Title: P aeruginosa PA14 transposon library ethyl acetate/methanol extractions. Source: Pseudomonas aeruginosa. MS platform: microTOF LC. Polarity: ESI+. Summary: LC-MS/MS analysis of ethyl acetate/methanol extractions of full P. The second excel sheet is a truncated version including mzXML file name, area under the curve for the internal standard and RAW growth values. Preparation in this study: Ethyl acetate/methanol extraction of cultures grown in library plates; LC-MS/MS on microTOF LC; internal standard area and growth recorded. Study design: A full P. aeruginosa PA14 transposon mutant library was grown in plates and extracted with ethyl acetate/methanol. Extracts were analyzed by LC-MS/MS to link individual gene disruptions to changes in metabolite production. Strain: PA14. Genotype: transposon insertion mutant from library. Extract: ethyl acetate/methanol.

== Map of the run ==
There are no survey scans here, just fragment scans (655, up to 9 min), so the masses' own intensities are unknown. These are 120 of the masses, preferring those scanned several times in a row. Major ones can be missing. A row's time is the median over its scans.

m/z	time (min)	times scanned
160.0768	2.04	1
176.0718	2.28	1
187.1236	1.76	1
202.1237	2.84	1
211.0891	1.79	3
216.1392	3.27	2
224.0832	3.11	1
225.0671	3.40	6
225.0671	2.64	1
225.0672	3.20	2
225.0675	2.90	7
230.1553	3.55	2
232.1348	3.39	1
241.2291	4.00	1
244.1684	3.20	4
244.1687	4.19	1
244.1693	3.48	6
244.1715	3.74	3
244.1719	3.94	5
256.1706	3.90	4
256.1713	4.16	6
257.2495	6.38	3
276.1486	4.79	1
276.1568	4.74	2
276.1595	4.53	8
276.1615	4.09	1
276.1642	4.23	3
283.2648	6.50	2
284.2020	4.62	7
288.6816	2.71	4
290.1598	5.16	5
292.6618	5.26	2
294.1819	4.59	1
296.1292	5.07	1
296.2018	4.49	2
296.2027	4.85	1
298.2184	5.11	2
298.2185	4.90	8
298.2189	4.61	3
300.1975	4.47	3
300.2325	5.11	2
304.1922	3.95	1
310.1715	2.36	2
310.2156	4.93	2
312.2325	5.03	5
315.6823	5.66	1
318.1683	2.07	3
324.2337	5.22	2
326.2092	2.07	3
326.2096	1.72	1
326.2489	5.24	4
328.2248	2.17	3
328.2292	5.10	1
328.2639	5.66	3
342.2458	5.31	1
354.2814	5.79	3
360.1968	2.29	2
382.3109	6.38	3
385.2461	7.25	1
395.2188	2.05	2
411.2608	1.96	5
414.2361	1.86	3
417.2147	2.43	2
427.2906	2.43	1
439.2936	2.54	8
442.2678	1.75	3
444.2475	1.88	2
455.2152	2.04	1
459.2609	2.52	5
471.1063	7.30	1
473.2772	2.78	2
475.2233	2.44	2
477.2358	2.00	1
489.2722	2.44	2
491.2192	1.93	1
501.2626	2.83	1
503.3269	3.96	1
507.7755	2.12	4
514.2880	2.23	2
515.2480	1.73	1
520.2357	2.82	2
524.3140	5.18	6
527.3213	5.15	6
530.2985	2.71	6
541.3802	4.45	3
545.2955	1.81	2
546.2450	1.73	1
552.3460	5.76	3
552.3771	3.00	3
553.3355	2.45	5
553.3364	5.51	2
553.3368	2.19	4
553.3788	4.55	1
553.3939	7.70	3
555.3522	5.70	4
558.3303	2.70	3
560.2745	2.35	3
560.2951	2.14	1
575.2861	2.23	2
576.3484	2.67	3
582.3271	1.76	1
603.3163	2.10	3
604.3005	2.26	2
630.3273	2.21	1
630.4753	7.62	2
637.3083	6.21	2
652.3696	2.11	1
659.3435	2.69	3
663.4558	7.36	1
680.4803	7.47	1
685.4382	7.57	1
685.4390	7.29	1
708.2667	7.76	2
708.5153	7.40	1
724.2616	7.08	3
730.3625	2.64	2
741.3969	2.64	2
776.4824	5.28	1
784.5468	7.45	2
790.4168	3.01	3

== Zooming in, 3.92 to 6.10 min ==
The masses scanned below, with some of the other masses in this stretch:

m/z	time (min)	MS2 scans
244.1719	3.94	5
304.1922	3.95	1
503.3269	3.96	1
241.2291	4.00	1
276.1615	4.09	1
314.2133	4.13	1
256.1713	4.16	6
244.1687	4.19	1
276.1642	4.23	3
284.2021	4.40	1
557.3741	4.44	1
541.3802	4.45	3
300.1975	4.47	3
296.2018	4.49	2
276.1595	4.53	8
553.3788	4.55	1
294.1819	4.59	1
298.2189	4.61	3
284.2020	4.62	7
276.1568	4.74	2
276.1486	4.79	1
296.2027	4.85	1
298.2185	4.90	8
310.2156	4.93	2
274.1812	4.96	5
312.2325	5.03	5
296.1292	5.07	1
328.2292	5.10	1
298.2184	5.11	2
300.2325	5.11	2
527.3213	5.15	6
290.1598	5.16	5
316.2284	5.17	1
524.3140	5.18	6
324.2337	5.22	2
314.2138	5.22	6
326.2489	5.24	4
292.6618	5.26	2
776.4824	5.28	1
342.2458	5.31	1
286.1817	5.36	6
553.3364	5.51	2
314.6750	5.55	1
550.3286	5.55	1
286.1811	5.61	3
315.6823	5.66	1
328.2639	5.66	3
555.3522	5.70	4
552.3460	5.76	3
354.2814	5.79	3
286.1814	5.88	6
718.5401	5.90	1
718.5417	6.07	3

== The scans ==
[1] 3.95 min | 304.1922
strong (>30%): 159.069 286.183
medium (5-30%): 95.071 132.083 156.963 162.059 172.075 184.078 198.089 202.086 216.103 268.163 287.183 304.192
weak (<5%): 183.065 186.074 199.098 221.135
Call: Best ion formula, uncertain: C18H26NO3+.
Assigned peaks: 304.192 C18H26NO3+ (precursor); 286.183 C18H24NO2+; 216.103 C13H14NO2+; 202.086 C12H12NO2+; 172.075 C11H10NO+; 132.083 C9H10N+

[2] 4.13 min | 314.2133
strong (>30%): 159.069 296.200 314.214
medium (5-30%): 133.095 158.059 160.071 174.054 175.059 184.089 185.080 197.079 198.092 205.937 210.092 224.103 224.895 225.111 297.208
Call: Best ion formula, uncertain: C20H28NO2+.
Assigned peaks: 314.214 C20H28NO2+ (precursor); 296.200 C20H26NO+; 198.092 C13H12NO+; 174.054 C10H8NO2+; 158.059 C10H8NO+
Candidates for C20H27NO2 [M+H]+, with the chance of each: Oxilorphan, Oc1ccc2c(c1)C13CCCCC1(O)C(C2)N(CC1CC1)CC3 (25%); 3-(3-hydroxyundec-4-enyl)-1H-quinolin-4-one, CCCCCCC=CC(O)CCc1c[nH]c2ccccc2c1=O (5%); Kobusine, C=C1C2CC3C4N5CC6(C)CCCC47C6C5CC3(C1O)C7C2O (4%); something else (66%)

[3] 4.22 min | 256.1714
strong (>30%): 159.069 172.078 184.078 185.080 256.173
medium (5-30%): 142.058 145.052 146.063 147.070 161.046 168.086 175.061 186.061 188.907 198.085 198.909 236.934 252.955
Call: Reads as calcium adduct ion (CaC13H28O2+).

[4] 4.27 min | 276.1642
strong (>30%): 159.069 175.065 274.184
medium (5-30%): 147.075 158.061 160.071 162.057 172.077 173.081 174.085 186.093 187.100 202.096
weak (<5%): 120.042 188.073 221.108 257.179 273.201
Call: Reads as calcium adduct ion (CaC15H26NO+). A better scan would help confirm this.

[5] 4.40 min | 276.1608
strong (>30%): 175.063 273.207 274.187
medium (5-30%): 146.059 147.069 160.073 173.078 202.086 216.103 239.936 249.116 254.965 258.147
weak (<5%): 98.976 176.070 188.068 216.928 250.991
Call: Ion C16H22NO3+, likely [M+H]+ of C16H21NO3; structure open. Much of the strong signal is not assigned to this ion.

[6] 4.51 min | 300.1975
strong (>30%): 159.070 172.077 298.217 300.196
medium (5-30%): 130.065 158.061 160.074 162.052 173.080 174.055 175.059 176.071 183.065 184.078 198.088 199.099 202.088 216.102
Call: Ion C19H26NO2+, likely [M+H]+ of C19H25NO2; structure open. Much of the strong signal is not assigned to this ion.

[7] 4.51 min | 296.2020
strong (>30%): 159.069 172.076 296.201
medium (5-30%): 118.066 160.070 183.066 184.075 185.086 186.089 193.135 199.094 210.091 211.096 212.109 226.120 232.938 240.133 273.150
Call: Best ion formula, uncertain: C20H26NO+.
Assigned peaks: 296.201 C20H26NO+ (precursor); 226.120 C15H16NO+; 212.109 C14H14NO+; 210.091 C14H12NO+; 184.075 C12H10NO+; 172.076 C11H10NO+; 118.066 C8H8N+

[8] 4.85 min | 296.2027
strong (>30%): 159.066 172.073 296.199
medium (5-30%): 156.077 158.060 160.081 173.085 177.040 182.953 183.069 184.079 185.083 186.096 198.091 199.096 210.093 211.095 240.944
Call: Best ion formula, uncertain: C20H26NO+. A better scan would help confirm this. Much of the strong signal is not assigned to this ion.

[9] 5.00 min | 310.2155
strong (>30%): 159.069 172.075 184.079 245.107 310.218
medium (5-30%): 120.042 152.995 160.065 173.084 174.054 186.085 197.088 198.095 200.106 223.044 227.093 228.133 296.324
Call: Best ion formula, uncertain: C21H28NO+. A better scan would help confirm this. Much of the strong signal is not assigned to this ion.

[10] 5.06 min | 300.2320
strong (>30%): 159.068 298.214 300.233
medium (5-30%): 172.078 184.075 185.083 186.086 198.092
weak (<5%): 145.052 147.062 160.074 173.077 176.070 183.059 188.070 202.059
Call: Best ion formula, uncertain: C20H30NO+. A better scan would help confirm this.

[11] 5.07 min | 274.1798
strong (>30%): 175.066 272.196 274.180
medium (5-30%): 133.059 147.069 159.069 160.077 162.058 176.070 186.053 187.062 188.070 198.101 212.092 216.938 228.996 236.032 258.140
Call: Composition C17H24NO2+; not identified further.

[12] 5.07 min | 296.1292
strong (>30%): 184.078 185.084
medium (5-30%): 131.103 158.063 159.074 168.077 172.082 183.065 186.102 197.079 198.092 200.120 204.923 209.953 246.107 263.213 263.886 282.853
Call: Best ion formula, uncertain: C18H18NO3+.
Assigned peaks: 198.092 C13H12NO+; 184.078 C12H10NO+

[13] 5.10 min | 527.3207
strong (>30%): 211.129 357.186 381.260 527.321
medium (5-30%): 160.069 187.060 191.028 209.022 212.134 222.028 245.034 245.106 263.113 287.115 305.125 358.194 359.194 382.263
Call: Tentatively Rha-C10-C10, CCCCCCCC(CC(=O)O)OC(=O)CC(CCCCCCC)OC1OC(C)C(O)C(O)C1O or a related isomer (C26H48O9, [M+Na]+).
Assigned peaks: 527.321 C26H48NaO9+ (precursor); 381.260 C20H38NaO5+; 357.186 C16H30NaO7+; 305.125 C13H21O8+; 287.115 C13H19O7+; 211.129 C10H20NaO3+; 187.060 C8H11O5+

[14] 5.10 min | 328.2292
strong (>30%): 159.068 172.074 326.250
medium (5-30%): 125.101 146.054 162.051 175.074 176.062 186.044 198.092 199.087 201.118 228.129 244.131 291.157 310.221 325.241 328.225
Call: Best ion formula, uncertain: C21H30NO2+. A better scan would help confirm this.

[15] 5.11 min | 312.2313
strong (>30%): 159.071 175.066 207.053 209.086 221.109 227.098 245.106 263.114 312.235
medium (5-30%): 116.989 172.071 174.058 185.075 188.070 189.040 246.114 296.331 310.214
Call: Best ion formula, uncertain: C21H30NO+. A better scan would help confirm this. Much of the strong signal is not assigned to this ion.

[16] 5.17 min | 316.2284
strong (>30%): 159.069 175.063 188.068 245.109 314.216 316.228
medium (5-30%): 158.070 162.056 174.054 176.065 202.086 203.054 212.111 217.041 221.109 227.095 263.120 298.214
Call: Best ion formula, uncertain: C20H30NO2+. A better scan would help confirm this. Much of the strong signal is not assigned to this ion.

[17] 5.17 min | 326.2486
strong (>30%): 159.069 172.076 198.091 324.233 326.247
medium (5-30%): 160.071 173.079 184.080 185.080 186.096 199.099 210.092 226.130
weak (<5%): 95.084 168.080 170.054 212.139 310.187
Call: Best ion formula, uncertain: C22H32NO+. A better scan would help confirm this.

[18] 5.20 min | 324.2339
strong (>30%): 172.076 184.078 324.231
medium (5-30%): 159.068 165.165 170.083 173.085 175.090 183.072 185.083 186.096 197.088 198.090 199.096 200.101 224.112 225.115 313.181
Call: Composition C22H30NO+; not identified further.
Assigned peaks: 324.231 C22H30NO+ (precursor); 198.090 C13H12NO+; 172.076 C11H10NO+; 165.165 C12H21+

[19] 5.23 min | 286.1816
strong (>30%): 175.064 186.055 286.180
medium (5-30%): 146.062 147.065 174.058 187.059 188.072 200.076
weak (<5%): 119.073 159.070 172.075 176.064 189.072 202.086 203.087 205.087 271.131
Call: Reads as calcium adduct ion (CaC15H29NNa+).

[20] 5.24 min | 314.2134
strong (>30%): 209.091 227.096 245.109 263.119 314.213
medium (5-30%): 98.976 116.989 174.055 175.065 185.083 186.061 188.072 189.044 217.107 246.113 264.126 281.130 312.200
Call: Best ion formula, uncertain: C20H28NO2+. A better scan would help confirm this. Much of the strong signal is not assigned to this ion.

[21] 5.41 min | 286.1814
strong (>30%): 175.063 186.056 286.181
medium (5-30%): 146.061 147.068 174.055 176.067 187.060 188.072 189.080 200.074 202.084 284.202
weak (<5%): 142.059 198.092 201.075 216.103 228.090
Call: Ion C18H24NO2+, likely [M+H]+ of C18H23NO2; structure open. Class: Quinolines and derivatives.
Assigned peaks: 286.181 C18H24NO2+ (precursor); 216.103 C13H14NO2+; 198.092 C13H12NO+; 188.072 C11H10NO2+; 186.056 C11H8NO2+; 174.055 C10H8NO2+; 146.061 C9H8NO+

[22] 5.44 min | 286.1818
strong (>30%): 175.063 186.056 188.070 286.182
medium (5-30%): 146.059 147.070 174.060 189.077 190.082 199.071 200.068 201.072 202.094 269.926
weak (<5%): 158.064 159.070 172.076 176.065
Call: Ion C18H24NO2+, likely [M+H]+ of C18H23NO2; structure open.
Assigned peaks: 286.182 C18H24NO2+ (precursor); 200.068 C12H10NO2+; 188.070 C11H10NO2+; 186.056 C11H8NO2+; 172.076 C11H10NO+; 146.059 C9H8NO+

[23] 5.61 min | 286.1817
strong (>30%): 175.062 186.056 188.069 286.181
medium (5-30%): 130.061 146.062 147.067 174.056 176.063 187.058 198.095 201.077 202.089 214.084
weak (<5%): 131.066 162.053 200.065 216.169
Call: Ion C18H24NO2+, likely [M+H]+ of C18H23NO2; structure open. Class: Quinolines and derivatives.
Assigned peaks: 286.181 C18H24NO2+ (precursor); 214.084 C13H12NO2+; 188.069 C11H10NO2+; 186.056 C11H8NO2+; 174.056 C10H8NO2+; 162.053 C9H8NO2+

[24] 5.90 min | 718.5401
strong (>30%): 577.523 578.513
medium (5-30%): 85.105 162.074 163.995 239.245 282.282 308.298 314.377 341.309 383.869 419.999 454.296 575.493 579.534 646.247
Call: Ion C39H77NO8P+, likely [M+H]+ of C39H76NO8P; structure open. Class: Glycerophospholipids.
Assigned peaks: 579.534 C37H71O4+; 578.513 C36H68NO4+; 577.523 C37H69O4+; 454.296 C21H45NO7P+; 308.298 C20H38NO+; 282.282 C18H36NO+; 162.074 C6H12NO4+

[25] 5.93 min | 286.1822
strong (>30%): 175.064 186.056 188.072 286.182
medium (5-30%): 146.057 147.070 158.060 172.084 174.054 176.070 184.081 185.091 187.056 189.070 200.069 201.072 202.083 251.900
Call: Ion C18H24NO2+, likely [M+H]+ of C18H23NO2; structure open.
Assigned peaks: 286.182 C18H24NO2+ (precursor); 200.069 C12H10NO2+; 188.072 C11H10NO2+; 186.056 C11H8NO2+; 174.054 C10H8NO2+; 158.060 C10H8NO+

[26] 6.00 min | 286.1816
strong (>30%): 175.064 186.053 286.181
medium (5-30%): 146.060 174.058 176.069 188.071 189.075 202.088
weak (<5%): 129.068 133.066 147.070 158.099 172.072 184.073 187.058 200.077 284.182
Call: Ion C18H24NO2+, likely [M+H]+ of C18H23NO2; structure open.
Assigned peaks: 286.181 C18H24NO2+ (precursor); 202.088 C12H12NO2+; 188.071 C11H10NO2+; 186.053 C11H8NO2+; 146.060 C9H8NO+; 133.066 C9H9O+

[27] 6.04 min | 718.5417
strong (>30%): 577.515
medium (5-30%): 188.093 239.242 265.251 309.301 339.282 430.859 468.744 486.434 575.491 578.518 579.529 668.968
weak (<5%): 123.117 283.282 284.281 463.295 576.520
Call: Composition C39H77NO8P+; not identified further.
Assigned peaks: 577.515 C37H69O4+; 265.251 C18H33O+; 188.093 C8H14NO4+; 123.117 C9H15+

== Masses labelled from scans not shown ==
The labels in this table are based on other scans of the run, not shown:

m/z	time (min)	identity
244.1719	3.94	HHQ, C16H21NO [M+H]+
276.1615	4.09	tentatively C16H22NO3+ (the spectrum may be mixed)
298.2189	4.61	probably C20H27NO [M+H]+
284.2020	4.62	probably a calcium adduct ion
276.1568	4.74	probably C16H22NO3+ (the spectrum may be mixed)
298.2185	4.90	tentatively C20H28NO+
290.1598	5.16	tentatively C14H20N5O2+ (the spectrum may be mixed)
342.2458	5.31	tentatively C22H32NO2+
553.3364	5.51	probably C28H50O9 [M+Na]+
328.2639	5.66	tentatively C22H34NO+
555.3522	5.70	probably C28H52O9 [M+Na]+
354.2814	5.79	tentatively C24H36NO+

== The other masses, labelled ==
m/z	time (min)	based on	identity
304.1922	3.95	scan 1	tentatively C18H26NO3+
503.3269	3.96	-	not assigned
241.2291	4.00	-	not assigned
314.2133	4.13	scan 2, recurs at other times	tentatively C20H28NO2+ (perhaps background, or a peak's tail)
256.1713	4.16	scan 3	probably a calcium adduct ion
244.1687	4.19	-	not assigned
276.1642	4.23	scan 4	probably a calcium adduct ion
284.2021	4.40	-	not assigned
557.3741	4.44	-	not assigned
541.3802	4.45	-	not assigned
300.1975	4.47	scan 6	probably C19H25NO2 [M+H]+ (the spectrum may be mixed)
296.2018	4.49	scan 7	tentatively C20H26NO+
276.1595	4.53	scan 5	probably C16H21NO3 [M+H]+ (the spectrum may be mixed)
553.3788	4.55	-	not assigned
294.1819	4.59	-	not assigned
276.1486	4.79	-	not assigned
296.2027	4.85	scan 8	tentatively C20H26NO+ (the spectrum may be mixed)
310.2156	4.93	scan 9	tentatively C21H28NO+ (the spectrum may be mixed)
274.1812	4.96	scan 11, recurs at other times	probably C17H24NO2+ (perhaps background, or a peak's tail)
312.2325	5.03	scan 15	tentatively C21H30NO+ (the spectrum may be mixed)
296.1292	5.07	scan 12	tentatively C18H18NO3+
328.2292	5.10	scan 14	tentatively C21H30NO2+
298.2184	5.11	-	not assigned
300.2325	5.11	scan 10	tentatively C20H30NO+
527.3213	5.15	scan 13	tentatively Rha-C10-C10 or an isomer, C26H48O9 [M+Na]+
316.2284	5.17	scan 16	tentatively C20H30NO2+ (the spectrum may be mixed)
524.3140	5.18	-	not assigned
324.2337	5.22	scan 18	C22H30NO+
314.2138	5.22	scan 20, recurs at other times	tentatively C20H28NO2+ (the spectrum may be mixed) (perhaps background, or a peak's tail)
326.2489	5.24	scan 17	tentatively C22H32NO+
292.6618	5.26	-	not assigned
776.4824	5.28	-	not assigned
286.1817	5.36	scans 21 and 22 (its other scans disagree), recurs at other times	probably C18H23NO2 [M+H]+ (perhaps background, or a peak's tail)
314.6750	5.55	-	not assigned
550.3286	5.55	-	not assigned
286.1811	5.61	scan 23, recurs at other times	probably C18H23NO2 [M+H]+ (perhaps background, or a peak's tail)
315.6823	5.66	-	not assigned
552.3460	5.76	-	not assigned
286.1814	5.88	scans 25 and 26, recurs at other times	probably C18H23NO2 [M+H]+ (perhaps background, or a peak's tail)
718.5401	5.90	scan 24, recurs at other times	probably C39H76NO8P [M+H]+ (perhaps background, or a peak's tail)
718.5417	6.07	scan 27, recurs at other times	C39H77NO8P+ (perhaps background, or a peak's tail)